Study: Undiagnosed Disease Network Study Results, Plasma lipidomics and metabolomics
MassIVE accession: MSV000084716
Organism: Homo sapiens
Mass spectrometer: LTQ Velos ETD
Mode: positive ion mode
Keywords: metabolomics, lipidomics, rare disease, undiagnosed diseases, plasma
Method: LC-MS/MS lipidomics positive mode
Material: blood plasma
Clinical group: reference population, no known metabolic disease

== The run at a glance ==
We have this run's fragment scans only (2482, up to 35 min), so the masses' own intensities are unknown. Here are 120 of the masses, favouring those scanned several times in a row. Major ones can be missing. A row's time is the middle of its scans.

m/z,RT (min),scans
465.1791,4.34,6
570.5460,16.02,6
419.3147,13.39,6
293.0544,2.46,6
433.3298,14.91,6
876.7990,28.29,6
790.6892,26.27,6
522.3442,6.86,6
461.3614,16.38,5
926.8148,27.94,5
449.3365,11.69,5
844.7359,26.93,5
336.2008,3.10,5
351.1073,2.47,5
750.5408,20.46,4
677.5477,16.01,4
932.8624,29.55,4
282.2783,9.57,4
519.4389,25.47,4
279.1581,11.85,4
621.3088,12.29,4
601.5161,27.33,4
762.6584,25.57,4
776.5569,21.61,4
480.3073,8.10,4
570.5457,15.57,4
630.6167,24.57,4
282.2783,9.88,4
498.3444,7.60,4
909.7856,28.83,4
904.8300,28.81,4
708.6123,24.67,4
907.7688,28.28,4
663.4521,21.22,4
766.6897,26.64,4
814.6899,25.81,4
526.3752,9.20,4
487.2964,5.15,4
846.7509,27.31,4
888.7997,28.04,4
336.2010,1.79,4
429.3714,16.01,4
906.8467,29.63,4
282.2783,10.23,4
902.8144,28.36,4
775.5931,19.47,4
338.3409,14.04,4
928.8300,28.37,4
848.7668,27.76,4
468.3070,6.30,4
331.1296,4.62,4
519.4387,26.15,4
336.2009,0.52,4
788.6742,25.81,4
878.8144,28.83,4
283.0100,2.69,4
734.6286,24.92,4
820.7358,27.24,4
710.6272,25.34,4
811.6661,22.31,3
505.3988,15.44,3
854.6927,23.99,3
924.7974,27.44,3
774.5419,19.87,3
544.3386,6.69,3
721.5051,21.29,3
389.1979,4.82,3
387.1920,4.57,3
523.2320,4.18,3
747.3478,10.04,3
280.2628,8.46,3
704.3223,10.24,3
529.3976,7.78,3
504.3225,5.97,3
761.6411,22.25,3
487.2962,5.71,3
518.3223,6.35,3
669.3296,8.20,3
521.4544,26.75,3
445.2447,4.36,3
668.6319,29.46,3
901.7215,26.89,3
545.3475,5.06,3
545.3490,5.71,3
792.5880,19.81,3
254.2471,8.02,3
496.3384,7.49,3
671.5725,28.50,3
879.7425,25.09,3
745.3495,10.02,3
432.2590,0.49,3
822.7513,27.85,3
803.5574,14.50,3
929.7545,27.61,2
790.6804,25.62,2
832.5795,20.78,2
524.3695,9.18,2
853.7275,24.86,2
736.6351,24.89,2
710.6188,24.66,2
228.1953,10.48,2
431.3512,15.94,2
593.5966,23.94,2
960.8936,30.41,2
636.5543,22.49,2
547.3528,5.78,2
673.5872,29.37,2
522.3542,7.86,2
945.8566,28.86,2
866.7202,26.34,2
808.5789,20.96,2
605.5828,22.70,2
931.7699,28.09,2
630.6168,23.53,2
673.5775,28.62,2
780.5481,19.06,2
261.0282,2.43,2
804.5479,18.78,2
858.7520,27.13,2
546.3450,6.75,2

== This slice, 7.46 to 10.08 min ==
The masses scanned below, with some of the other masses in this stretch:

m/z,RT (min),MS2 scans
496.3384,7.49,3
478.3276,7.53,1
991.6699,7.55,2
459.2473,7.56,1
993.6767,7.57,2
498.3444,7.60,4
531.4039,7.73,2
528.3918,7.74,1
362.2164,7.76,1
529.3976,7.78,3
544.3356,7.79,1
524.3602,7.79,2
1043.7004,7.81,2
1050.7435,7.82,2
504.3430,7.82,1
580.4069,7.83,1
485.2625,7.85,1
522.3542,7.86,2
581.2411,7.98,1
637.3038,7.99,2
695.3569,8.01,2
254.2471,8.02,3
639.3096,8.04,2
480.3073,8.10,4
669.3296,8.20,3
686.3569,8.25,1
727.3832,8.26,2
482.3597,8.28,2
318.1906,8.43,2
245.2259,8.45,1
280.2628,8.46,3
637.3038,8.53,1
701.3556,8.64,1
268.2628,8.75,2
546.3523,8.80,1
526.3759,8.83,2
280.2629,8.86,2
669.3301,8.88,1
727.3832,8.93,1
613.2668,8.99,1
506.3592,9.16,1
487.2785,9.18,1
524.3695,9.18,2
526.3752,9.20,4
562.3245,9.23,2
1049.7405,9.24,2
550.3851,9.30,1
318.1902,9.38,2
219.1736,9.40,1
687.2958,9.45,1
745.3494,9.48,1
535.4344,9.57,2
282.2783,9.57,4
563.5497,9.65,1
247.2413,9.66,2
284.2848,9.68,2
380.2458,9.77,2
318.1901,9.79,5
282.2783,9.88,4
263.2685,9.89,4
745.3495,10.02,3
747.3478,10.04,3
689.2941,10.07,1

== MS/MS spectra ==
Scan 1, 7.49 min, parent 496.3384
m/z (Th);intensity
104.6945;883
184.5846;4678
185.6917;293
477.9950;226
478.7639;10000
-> Ion formula probably C24H51NO7P+. Some main peaks are unassigned, so the spectrum may be mixed.

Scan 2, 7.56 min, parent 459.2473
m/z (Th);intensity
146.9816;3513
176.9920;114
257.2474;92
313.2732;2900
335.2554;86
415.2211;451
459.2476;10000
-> Tentatively C=COP(=O)(O)OCC(O)COC(=O)CCCCCCCCCCCCCCC or a related isomer (C21H41O7P, [M+Na]+). Class: Glycerophospholipids.
Fragment ions:
  m/z 459.2476 C21H41NaO7P+ precursor
  m/z 415.2211 C19H37NaO6P+ (loss of C2H4O)
  m/z 313.2732 C19H37O3+
  m/z 146.9816 C2H5NaO4P+
Chance of each structure for C21H41O7P [M+Na]+:
  C=COP(=O)(O)OCC(O)COC(=O)CCCCCCCCCCCCCCC, p=0.25
  CCCCCCCCCCCCCCCC(=O)OCC(O)COP1(=O)OCCO1 (in silico), p=0.10
  other, p=0.65

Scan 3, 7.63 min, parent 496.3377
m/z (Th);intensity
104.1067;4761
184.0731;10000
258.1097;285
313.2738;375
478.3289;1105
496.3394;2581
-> Fragments are those of a lysophosphatidylcholine. Mass fits LPC 16:0, C24H50NO7P, as [M+H]+.
Fragment ions:
  m/z 496.3394 C24H51NO7P+ precursor
  m/z 478.3289 C24H49NO6P+ (loss of H2O)
  m/z 184.0731 C5H15NO4P+
  m/z 104.1067 C5H14NO+

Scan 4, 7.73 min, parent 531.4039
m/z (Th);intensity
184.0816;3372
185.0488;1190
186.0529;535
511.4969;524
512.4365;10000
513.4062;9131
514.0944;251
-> Ion formula probably C33H55O5+. This scan alone may not settle the call. Some main peaks are unassigned, so the spectrum may be mixed.

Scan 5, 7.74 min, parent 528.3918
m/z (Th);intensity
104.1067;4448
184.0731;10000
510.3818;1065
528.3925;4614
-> Precursor loses H2O to 510.3818. Small ions: 104.1067 C5H14NO+. Commonly read as 104.1067 (choline), though other structures fit. No formula scored well. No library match.

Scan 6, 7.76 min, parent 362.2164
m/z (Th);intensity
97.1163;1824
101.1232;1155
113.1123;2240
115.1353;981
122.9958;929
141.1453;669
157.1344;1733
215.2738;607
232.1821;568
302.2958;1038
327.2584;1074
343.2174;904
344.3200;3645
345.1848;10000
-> The ion is C17H32NO7+. This scan alone may not settle the call.

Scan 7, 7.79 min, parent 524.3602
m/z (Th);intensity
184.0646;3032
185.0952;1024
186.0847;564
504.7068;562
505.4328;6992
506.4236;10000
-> The ion is C26H53NO7P+. The selected precursor is its M+2 isotope peak.

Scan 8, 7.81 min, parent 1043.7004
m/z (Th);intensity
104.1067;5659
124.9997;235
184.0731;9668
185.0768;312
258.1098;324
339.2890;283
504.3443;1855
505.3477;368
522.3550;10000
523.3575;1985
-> The ion is C52H105N2O14P2+.
Fragment ions:
  m/z 184.0731 C5H15NO4P+
  m/z 104.1067 C5H14NO+

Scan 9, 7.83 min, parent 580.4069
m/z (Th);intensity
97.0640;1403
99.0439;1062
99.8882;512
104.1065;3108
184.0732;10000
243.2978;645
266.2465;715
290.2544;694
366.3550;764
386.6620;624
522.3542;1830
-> Ion formula probably C28H59N3O7P+. This scan alone may not settle the call.
Fragment ions:
  m/z 522.3542 C26H53NO7P+ (loss of C2H6N2)
  m/z 266.2465 C17H32NO+
  m/z 184.0732 C5H15NO4P+
  m/z 104.1065 C5H14NO+
  m/z 99.0439 C5H7O2+
  m/z 97.0640 C6H9O+

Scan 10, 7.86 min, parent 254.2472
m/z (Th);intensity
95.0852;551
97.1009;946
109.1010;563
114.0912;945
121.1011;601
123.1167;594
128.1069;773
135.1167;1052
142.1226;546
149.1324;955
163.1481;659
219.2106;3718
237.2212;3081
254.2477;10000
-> Likely formula C16H31NO ([M+H]+, ion C16H32NO+).
Fragment ions:
  m/z 254.2477 C16H32NO+ precursor
  m/z 237.2212 C16H29O+ (loss of NH3)
  m/z 219.2106 C16H27+ (loss of H2O + NH3)
  m/z 142.1226 C8H16NO+
  m/z 135.1167 C10H15+
  m/z 128.1069 C7H14NO+
  m/z 123.1167 C9H15+
  m/z 121.1011 C9H13+
  m/z 114.0912 C6H12NO+
  m/z 109.1010 C8H13+
  m/z 97.1009 C7H13+
  m/z 95.0852 C7H11+

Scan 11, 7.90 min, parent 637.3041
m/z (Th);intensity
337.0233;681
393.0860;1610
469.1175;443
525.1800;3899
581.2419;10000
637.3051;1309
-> Ion formula probably C33H51O8P2+. Another ion of the same compound would help confirm this.
Fragment ions:
  m/z 637.3051 C33H51O8P2+ precursor
  m/z 581.2419 C29H43O8P2+ (loss of C4H8)
  m/z 525.1800 C25H35O8P2+
  m/z 469.1175 C21H27O8P2+
  m/z 393.0860 C15H23O8P2+
  m/z 337.0233 C11H15O8P2+

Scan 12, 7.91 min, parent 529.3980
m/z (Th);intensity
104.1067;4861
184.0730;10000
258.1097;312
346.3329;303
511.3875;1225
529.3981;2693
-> Precursor loses H2O to 511.3875. Formula candidates: C32H53N2O4+, score 0.82; C25H58N2O7P+, score 0.15. If right, neutral C32H52N2O4, [M+H]+. If C32H53N2O4+: peaks explained: 511.3875 C32H51N2O3+, 104.1067 C5H14NO+. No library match.

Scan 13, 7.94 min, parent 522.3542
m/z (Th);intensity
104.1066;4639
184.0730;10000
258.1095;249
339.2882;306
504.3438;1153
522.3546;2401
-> Level 3: LPC 18:1 | C26H52NO7P | [M+H]+. The chain is known only by its carbons and double bonds.
Fragment ions:
  m/z 522.3546 C26H53NO7P+ precursor
  m/z 504.3438 C26H51NO6P+ (loss of H2O)
  m/z 184.0730 C5H15NO4P+
  m/z 104.1066 C5H14NO+

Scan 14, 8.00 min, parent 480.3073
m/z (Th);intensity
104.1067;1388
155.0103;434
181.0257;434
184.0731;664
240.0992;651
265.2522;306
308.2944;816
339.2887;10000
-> The ion is C23H47NO7P+.
Fragment ions:
  m/z 339.2887 C21H39O3+
  m/z 308.2944 C20H38NO+
  m/z 240.0992 C8H19NO5P+
  m/z 184.0731 C5H15NO4P+
  m/z 181.0257 C5H10O5P+
  m/z 155.0103 C3H8O5P+
  m/z 104.1067 C5H14NO+

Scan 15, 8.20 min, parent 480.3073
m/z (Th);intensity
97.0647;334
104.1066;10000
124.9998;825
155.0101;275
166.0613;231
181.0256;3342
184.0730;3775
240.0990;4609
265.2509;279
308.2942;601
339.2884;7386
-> The ion is C23H47NO7P+.
Fragment ions:
  m/z 339.2884 C21H39O3+
  m/z 308.2942 C20H38NO+
  m/z 240.0990 C8H19NO5P+
  m/z 184.0730 C5H15NO4P+
  m/z 181.0256 C5H10O5P+
  m/z 124.9998 C2H6O4P+
  m/z 104.1066 C5H14NO+

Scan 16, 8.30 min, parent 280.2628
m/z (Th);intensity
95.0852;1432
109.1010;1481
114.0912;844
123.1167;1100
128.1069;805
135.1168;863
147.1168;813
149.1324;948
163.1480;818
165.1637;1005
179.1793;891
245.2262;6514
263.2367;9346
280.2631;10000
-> The ion is C18H34NO+.
Fragment ions:
  m/z 280.2631 C18H34NO+ precursor
  m/z 263.2367 C18H31O+ (loss of NH3)
  m/z 245.2262 C18H29+ (loss of H2O + NH3)
  m/z 179.1793 C13H23+
  m/z 165.1637 C12H21+
  m/z 163.1480 C12H19+
  m/z 149.1324 C11H17+
  m/z 147.1168 C11H15+
  m/z 135.1168 C10H15+
  m/z 128.1069 C7H14NO+
  m/z 123.1167 C9H15+
  m/z 114.0912 C6H12NO+
  m/z 109.1010 C8H13+
  m/z 95.0852 C7H11+

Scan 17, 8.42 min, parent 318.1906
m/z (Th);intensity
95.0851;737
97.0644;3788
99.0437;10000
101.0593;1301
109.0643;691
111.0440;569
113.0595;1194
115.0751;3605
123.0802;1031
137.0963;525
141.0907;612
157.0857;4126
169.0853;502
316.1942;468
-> The ion is C15H28NO6+.
Fragment ions:
  m/z 169.0853 C9H13O3+
  m/z 157.0857 C8H13O3+
  m/z 141.0907 C8H13O2+
  m/z 137.0963 C9H13O+
  m/z 123.0802 C8H11O+
  m/z 115.0751 C6H11O2+
  m/z 113.0595 C6H9O2+
  m/z 111.0440 C6H7O2+
  m/z 109.0643 C7H9O+
  m/z 101.0593 C5H9O2+
  m/z 99.0437 C5H7O2+
  m/z 97.0644 C6H9O+
  m/z 95.0851 C7H11+

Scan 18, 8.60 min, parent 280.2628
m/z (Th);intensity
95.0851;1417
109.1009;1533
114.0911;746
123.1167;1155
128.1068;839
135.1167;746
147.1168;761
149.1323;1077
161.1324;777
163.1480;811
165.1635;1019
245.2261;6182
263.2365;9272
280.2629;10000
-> The ion is C18H34NO+.
Fragment ions:
  m/z 280.2629 C18H34NO+ precursor
  m/z 263.2365 C18H31O+ (loss of NH3)
  m/z 245.2261 C18H29+ (loss of H2O + NH3)
  m/z 165.1635 C12H21+
  m/z 163.1480 C12H19+
  m/z 149.1323 C11H17+
  m/z 147.1168 C11H15+
  m/z 135.1167 C10H15+
  m/z 128.1068 C7H14NO+
  m/z 123.1167 C9H15+
  m/z 114.0911 C6H12NO+
  m/z 109.1009 C8H13+
  m/z 95.0851 C7H11+

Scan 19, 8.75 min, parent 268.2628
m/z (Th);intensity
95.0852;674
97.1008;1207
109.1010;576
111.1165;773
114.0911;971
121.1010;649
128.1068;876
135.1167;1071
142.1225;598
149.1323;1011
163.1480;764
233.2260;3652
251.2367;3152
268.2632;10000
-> Probably FA 17:1 amide, C17H33NO, as [M+H]+.
Fragment ions:
  m/z 268.2632 C17H34NO+ precursor
  m/z 251.2367 C17H31O+ (loss of NH3)
  m/z 233.2260 C17H29+ (loss of H2O + NH3)
  m/z 142.1225 C8H16NO+
  m/z 135.1167 C10H15+
  m/z 128.1068 C7H14NO+
  m/z 121.1010 C9H13+
  m/z 114.0911 C6H12NO+
  m/z 111.1165 C8H15+
  m/z 109.1010 C8H13+
  m/z 97.1008 C7H13+
  m/z 95.0852 C7H11+

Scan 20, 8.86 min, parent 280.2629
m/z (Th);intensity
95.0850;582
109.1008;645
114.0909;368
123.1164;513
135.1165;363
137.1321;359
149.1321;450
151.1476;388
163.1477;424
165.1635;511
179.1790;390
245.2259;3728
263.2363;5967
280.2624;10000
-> The ion is C18H34NO+.
Fragment ions:
  m/z 280.2624 C18H34NO+ precursor
  m/z 263.2363 C18H31O+ (loss of NH3)
  m/z 245.2259 C18H29+ (loss of H2O + NH3)
  m/z 179.1790 C13H23+
  m/z 165.1635 C12H21+
  m/z 163.1477 C12H19+
  m/z 151.1476 C11H19+
  m/z 149.1321 C11H17+
  m/z 137.1321 C10H17+
  m/z 135.1165 C10H15+
  m/z 123.1164 C9H15+
  m/z 114.0909 C6H12NO+
  m/z 109.1008 C8H13+
  m/z 95.0850 C7H11+

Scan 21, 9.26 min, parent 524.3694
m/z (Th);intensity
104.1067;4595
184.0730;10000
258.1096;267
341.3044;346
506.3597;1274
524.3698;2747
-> Lipid: LPC 18:0 (C26H54NO7P, [M+H]+). Branching and the place of the chain on the backbone are not determined.
Fragment ions:
  m/z 524.3698 C26H55NO7P+ precursor
  m/z 506.3597 C26H53NO6P+ (loss of H2O)
  m/z 184.0730 C5H15NO4P+
  m/z 104.1067 C5H14NO+

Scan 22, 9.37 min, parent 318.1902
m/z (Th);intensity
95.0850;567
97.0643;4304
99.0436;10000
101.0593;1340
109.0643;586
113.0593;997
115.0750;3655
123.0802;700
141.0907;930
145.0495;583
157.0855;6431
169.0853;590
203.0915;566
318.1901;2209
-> The ion is C15H28NO6+.
Fragment ions:
  m/z 318.1901 C15H28NO6+ precursor
  m/z 203.0915 C9H15O5+
  m/z 169.0853 C9H13O3+
  m/z 157.0855 C8H13O3+
  m/z 145.0495 C6H9O4+
  m/z 141.0907 C8H13O2+
  m/z 123.0802 C8H11O+
  m/z 115.0750 C6H11O2+
  m/z 113.0593 C6H9O2+
  m/z 109.0643 C7H9O+
  m/z 101.0593 C5H9O2+
  m/z 99.0436 C5H7O2+
  m/z 97.0643 C6H9O+
  m/z 95.0850 C7H11+

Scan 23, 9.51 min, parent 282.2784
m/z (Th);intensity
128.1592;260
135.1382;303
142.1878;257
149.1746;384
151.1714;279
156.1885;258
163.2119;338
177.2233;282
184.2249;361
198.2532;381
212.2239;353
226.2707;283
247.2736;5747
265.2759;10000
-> The ion is C18H36NO+.

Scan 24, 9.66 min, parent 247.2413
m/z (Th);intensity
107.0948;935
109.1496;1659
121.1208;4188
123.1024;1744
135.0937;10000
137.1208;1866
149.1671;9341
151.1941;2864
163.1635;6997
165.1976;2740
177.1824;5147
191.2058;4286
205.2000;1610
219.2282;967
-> The ion is C18H31+. This scan alone may not settle the call. Some main peaks are unassigned, so the spectrum may be mixed.

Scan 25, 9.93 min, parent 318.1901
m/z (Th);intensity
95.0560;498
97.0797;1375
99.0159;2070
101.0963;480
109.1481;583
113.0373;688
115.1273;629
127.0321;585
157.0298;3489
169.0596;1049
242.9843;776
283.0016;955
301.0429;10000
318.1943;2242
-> The ion is C15H28NO6+. This scan alone may not settle the call. Some main peaks are unassigned, so the spectrum may be mixed.

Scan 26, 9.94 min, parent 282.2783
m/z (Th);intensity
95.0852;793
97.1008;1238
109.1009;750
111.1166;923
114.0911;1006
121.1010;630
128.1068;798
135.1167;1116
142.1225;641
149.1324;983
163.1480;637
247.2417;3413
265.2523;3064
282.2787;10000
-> A weak lead: FA 18:1 amide, C18H35NO, [M+H]+.
Fragment ions:
  m/z 282.2787 C18H36NO+ precursor
  m/z 265.2523 C18H33O+ (loss of NH3)
  m/z 247.2417 C18H31+ (loss of H2O + NH3)
  m/z 149.1324 C11H17+
  m/z 142.1225 C8H16NO+
  m/z 135.1167 C10H15+
  m/z 128.1068 C7H14NO+
  m/z 121.1010 C9H13+
  m/z 114.0911 C6H12NO+
  m/z 111.1166 C8H15+
  m/z 109.1009 C8H13+
  m/z 97.1008 C7H13+
  m/z 95.0852 C7H11+

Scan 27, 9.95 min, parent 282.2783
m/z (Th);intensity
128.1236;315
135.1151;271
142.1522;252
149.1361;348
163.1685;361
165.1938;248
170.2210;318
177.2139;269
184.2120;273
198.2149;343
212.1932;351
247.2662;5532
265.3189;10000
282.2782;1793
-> Ion formula probably C18H36NO+. Some main peaks are unassigned, so the spectrum may be mixed.

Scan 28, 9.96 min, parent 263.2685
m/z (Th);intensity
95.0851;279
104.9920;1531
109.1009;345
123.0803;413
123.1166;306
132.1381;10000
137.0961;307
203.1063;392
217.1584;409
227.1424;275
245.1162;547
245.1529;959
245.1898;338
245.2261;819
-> Ion formula probably C14H35N2O2+.
Fragment ions:
  m/z 132.1381 C7H18NO+

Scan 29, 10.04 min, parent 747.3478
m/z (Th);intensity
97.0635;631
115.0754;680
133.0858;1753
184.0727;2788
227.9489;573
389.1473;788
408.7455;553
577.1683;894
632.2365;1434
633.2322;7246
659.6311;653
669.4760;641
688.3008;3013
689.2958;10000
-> Small ions: 133.0858 C6H13O3+, 115.0754 C6H11O2+. Commonly read as 133.0858 (polyethylene glycol unit), though other structures fit. No formula scored well. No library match.

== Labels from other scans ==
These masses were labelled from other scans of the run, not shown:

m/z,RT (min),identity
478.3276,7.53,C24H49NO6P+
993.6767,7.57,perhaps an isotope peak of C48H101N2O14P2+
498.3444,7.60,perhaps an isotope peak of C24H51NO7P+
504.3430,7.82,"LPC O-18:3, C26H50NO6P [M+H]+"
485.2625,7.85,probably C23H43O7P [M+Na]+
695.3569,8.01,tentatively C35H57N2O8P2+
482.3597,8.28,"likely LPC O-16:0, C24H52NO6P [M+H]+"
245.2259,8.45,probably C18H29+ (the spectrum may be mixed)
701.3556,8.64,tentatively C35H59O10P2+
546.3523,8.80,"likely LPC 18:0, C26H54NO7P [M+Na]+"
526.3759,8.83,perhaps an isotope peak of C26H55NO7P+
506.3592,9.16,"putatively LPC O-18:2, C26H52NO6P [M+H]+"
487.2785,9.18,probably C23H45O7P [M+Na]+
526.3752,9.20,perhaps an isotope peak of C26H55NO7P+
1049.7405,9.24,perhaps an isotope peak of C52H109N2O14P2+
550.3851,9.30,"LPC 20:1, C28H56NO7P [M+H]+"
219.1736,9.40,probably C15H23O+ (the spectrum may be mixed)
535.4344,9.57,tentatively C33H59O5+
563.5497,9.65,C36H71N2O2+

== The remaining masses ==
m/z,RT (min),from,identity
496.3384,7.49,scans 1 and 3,"LPC 16:0, C24H50NO7P [M+H]+"
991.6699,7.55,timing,probably [2M+H]+ of the molecule that gives 496.3384 (LPC 16:0)
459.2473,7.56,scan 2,"tentatively C=COP(=O)(O)OCC(O)COC(=O)CCCCCCCCCCCCCCC or an isomer, C21H41O7P [M+Na]+"
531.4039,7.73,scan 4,tentatively C33H55O5+ (the spectrum may be mixed)
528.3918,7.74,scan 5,unlabelled
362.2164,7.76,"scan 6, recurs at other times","probably C17H32NO7+ (perhaps background, or a peak's tail)"
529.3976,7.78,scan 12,unlabelled
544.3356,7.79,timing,probably [M+Na]+ of the molecule that gives 522.3542 (LPC 18:1)
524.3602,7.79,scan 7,perhaps an isotope peak of C26H53NO7P+
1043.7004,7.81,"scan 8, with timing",probably [2M+H]+ of the molecule that gives 522.3542 (LPC 18:1)
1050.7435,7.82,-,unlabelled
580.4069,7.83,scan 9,tentatively C28H59N3O7P+
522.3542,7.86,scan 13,"LPC 18:1, C26H52NO7P [M+H]+"
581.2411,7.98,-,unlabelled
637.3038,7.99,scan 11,tentatively C33H51O8P2+
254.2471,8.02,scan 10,probably C16H31NO [M+H]+
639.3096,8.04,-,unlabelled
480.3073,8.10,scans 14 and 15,C23H47NO7P+
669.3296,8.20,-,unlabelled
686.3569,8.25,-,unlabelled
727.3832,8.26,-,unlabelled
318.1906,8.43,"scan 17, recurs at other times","C15H28NO6+ (perhaps background, or a peak's tail)"
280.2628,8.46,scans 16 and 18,C18H34NO+
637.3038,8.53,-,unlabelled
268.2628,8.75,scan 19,"likely FA 17:1 amide, C17H33NO [M+H]+, usually a lab contaminant"
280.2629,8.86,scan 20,C18H34NO+
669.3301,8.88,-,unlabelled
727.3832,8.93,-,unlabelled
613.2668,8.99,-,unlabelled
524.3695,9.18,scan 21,"LPC 18:0, C26H54NO7P [M+H]+"
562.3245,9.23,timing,probably [M+K]+ of the molecule that gives 524.3695 (LPC 18:0)
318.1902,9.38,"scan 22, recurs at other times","C15H28NO6+ (perhaps background, or a peak's tail)"
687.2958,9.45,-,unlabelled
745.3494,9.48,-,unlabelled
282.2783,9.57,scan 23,C18H36NO+
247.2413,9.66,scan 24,probably C18H31+ (the spectrum may be mixed)
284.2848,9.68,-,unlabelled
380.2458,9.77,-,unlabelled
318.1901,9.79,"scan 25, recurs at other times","probably C15H28NO6+ (the spectrum may be mixed) (perhaps background, or a peak's tail)"
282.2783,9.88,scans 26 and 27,"tentatively FA 18:1 amide, C18H35NO [M+H]+, usually a lab contaminant"
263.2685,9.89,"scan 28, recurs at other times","tentatively C14H35N2O2+ (perhaps background, or a peak's tail)"
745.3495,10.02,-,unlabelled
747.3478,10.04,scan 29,unlabelled
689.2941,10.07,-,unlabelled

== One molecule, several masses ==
- At 7.49 min, 2 masses probably come from one molecule, LPC 16:0 (C24H50NO7P): 496.3384 [M+H]+ and 991.6699 [2M+H]+.
- At 7.86 min, 3 masses probably come from one molecule, LPC 18:1 (C26H52NO7P): 522.3542 [M+H]+, 544.3356 [M+Na]+ and 1043.7004 [2M+H]+.
- At 9.18 min, 2 masses probably come from one molecule, LPC 18:0 (C26H54NO7P): 524.3695 [M+H]+ and 562.3245 [M+K]+.